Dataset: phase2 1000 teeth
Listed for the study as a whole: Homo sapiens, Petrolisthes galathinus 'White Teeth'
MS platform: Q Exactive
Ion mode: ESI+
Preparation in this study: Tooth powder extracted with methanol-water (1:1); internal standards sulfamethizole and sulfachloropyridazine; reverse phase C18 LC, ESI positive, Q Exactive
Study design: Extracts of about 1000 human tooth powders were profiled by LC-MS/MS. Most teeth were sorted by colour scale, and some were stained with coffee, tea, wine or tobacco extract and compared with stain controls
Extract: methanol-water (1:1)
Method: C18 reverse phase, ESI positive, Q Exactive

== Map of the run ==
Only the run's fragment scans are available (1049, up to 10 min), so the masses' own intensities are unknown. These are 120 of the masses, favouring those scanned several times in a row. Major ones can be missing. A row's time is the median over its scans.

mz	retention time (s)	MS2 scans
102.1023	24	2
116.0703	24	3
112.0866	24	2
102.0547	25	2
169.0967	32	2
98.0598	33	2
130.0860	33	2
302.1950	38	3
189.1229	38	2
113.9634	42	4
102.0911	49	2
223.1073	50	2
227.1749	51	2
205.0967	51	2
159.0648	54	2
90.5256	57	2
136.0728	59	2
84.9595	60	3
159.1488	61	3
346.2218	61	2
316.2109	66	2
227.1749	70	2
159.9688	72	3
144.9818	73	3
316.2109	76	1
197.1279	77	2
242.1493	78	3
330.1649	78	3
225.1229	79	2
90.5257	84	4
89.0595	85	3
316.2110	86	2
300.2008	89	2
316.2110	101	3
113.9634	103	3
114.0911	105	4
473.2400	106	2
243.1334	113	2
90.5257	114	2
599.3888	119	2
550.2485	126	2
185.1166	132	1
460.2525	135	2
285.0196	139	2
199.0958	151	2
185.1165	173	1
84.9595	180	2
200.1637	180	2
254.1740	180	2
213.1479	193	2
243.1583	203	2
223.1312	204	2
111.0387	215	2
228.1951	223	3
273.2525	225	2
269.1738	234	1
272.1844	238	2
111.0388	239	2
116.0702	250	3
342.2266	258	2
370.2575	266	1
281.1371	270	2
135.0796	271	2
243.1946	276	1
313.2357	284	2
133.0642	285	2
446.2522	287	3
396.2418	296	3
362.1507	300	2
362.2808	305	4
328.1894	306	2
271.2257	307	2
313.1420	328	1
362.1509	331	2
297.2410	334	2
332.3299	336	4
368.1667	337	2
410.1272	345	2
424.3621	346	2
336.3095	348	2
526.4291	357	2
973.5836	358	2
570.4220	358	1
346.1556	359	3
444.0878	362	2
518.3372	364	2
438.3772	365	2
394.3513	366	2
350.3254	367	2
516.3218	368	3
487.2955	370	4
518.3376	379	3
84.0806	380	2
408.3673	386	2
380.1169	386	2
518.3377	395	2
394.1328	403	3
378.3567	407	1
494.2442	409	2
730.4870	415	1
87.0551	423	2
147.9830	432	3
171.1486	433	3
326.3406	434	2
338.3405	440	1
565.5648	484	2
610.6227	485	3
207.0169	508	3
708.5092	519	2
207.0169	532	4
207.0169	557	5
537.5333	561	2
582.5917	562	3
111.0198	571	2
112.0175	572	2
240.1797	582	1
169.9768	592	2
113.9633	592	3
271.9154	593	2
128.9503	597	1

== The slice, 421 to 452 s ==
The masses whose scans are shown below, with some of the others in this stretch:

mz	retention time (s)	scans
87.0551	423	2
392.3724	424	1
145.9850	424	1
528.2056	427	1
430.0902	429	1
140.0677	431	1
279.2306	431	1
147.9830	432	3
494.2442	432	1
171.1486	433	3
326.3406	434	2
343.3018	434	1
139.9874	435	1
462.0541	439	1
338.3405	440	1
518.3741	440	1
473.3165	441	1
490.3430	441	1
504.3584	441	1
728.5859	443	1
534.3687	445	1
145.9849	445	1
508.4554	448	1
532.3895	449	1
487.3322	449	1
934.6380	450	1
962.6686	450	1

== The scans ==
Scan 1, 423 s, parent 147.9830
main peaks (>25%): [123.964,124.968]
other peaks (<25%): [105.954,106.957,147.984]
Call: Likely inorganic or metal-containing ion.

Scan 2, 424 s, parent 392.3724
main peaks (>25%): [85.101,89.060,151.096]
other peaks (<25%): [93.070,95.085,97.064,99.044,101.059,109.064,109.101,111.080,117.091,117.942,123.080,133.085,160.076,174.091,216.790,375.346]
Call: Tentatively 2-[2-(2-hexadecoxyethoxy)ethoxy]ethanol, CCCCCCCCCCCCCCCCOCCOCCOCCO or a related isomer (C22H46O4, [M+NH4]+).
Peak assignments:
85.101 = C6H13+
93.070 = C7H9+
95.085 = C7H11+
97.064 = C6H9O+
99.044 = C5H7O2+
101.059 = C5H9O2+
109.064 = C7H9O+
109.101 = C8H13+
111.080 = C7H11O+
117.091 = C6H13O2+
123.080 = C8H11O+
151.096 = C6H15O4+
375.346 = C22H47O4+
Candidates for C22H46O4 [M+NH4]+, with the chance of each:
2-[2-(2-hexadecoxyethoxy)ethoxy]ethanol, CCCCCCCCCCCCCCCCOCCOCCOCCO, p=41%
other, p=59%

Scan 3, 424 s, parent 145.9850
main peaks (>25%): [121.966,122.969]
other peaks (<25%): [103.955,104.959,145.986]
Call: Likely inorganic or metal-containing ion.

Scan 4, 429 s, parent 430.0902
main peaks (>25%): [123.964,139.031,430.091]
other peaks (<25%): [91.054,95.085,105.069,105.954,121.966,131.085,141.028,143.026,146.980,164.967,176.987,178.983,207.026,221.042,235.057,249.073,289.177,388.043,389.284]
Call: Mass differences fit C3H6 to 388.043. Low-mass fragments fit 131.085 C10H11+, 105.069 C8H9+, 95.085 C7H11+.

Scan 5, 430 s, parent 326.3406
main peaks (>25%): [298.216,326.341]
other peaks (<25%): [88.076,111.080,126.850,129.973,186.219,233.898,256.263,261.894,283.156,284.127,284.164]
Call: Composition C21H44NO+; not identified further.

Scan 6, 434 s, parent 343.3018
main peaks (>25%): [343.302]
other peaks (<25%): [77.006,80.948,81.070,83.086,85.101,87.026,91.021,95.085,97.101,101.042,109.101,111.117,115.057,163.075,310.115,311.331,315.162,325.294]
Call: Low-mass fragments fit 111.117 C8H15+, 109.101 C8H13+, 97.101 C7H13+, 95.085 C7H11+, 85.101 C6H13+, 83.086 C6H11+, 81.070 C6H9+.

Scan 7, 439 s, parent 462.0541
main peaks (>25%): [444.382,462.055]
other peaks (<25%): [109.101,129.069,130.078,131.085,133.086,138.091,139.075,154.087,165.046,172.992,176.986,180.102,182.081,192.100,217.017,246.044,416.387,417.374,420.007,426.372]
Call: Mass differences fit C3H6 to 420.007. Low-mass fragments fit 154.087 C8H12NO2+, 131.085 C10H11+, 129.069 C10H9+.

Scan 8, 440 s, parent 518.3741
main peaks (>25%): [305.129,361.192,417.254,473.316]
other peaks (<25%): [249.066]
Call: Mass differences fit C2H7N to 473.316. Ranked ion formulas (unconfirmed): C31H53NO3P+ 0.26.

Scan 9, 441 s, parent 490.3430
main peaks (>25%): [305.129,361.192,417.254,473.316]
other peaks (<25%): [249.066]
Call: Tentative composition C29H49NO3P+. Class: Benzene and substituted derivatives.
Peak assignments:
249.066 = C13H14O3P+
305.129 = C17H22O3P+
361.192 = C21H30O3P+
417.254 = C25H38O3P+
473.316 = C29H46O3P+

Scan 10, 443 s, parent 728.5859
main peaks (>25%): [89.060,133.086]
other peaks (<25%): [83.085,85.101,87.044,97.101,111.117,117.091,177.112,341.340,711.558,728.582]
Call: Tentatively CCCCCCCCCCCCCCCCCCOCCOCCOCCOCCOCCOCCOCCOCCOCCOCCO or a related isomer (C38H78O11, [M+NH4]+). Class: Organooxygen compounds.
Peak assignments:
83.085 = C6H11+
85.101 = C6H13+
87.044 = C4H7O2+
97.101 = C7H13+
111.117 = C8H15+
117.091 = C6H13O2+
341.340 = C22H45O2+
711.558 = C38H79O11+
728.582 = C38H82NO11+ (precursor)

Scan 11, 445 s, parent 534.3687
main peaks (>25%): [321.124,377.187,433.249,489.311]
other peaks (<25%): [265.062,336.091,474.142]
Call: Mass differences fit C2H7N to 489.311. Ranked ion formulas (unconfirmed): C31H53NO4P+ 0.36.

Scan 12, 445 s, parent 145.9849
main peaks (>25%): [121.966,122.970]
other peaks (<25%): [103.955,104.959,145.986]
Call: Likely inorganic or metal-containing ion.

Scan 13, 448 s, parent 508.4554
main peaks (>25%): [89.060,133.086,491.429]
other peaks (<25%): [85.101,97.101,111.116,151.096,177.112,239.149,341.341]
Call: Tentatively 2-[2-[2-[2-(2-octadecoxyethoxy)ethoxy]ethoxy]ethoxy]ethanol, CCCCCCCCCCCCCCCCCCOCCOCCOCCOCCOCCO or a related isomer (C28H58O6, [M+NH4]+). Class: Organooxygen compounds.
Peak assignments:
85.101 = C6H13+
97.101 = C7H13+
111.116 = C8H15+
151.096 = C6H15O4+
239.149 = C10H23O6+
491.429 = C28H59O6+

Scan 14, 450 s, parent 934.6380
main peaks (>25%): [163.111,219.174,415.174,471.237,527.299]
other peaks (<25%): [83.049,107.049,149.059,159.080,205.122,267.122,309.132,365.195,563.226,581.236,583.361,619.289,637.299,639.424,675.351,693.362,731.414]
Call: Likely CC(C)(C)c1cc(CCC(=O)OCC(CO)(COC(=O)CCc2cc(C(C)(C)C)c(O)c(C(C)(C)C)c2)COC(=O)CCc2cc(C(C)(C)C)c(O)c(C(C)(C)C)c2)cc(C(C)(C)C)c1O (C56H84O10, [M+NH4]+).
Peak assignments:
83.049 = C5H7O+
107.049 = C7H7O+ hydroxybenzyl
149.059 = C9H9O2+
159.080 = C11H11O+
163.111 = C11H15O+
205.122 = C13H17O2+
219.174 = C15H23O+ (*Cc1cc(C(C)(C)C)c(O)c(C(C)(C)C)c1)
267.122 = C14H19O5+
309.132 = C16H21O6+
415.174 = C23H27O7+
471.237 = C27H35O7+
527.299 = C31H43O7+
581.236 = C32H37O10+
583.361 = C35H51O7+
637.299 = C36H45O10+
639.424 = C39H59O7+
693.362 = C40H53O10+
Candidates for C56H84O10 [M+NH4]+, with the chance of each:
CC(C)(C)c1cc(CCC(=O)OCC(CO)(COC(=O)CCc2cc(C(C)(C)C)c(O)c(C(C)(C)C)c2)COC(=O)CCc2cc(C(C)(C)C)c(O)c(C(C)(C)C)c2)cc(C(C)(C)C)c1O, p=75%
other, p=25%

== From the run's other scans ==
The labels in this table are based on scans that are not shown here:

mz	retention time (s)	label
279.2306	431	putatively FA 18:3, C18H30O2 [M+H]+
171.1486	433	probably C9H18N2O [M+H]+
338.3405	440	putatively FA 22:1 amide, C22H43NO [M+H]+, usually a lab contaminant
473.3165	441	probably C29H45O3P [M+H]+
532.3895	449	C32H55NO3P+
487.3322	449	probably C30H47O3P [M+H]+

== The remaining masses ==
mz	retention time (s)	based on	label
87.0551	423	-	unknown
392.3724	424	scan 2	tentatively 2-[2-(2-hexadecoxyethoxy)ethoxy]ethanol or an isomer, C22H46O4 [M+NH4]+, usually a lab contaminant
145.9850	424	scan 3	probably an inorganic or metal-containing ion
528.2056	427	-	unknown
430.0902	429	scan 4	unknown
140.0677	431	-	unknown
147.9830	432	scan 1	probably an inorganic or metal-containing ion
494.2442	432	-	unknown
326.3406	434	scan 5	probably C21H44NO+
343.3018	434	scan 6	unknown
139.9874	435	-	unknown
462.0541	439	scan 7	unknown
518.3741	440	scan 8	unknown
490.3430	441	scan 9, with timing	probably [M+NH4]+ of the molecule that gives 473.3165 (C29H45O3P)
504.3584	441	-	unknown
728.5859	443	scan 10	tentatively CCCCCCCCCCCCCCCCCCOCCOCCOCCOCCOCCOCCOCCOCCOCCOCCO or an isomer, C38H78O11 [M+NH4]+, usually a lab contaminant
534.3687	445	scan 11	unknown
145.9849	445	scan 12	probably an inorganic or metal-containing ion
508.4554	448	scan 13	tentatively 2-[2-[2-[2-(2-octadecoxyethoxy)ethoxy]ethoxy]ethoxy]ethanol or an isomer, C28H58O6 [M+NH4]+, usually a lab contaminant
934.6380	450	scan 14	likely CC(C)(C)c1cc(CCC(=O)OCC(CO)(COC(=O)CCc2cc(C(C)(C)C)c(O)c(C(C)(C)C)c2)COC(=O)CCc2cc(C(C)(C)C)c(O)c(C(C)(C)C)c2)cc(C(C)(C)C)c1O, C56H84O10 [M+NH4]+, usually a lab contaminant
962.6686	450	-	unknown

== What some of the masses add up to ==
- At 441 s, 2 masses probably come from one molecule, C29H45O3P: 473.3165 [M+H]+ and 490.3430 [M+NH4]+.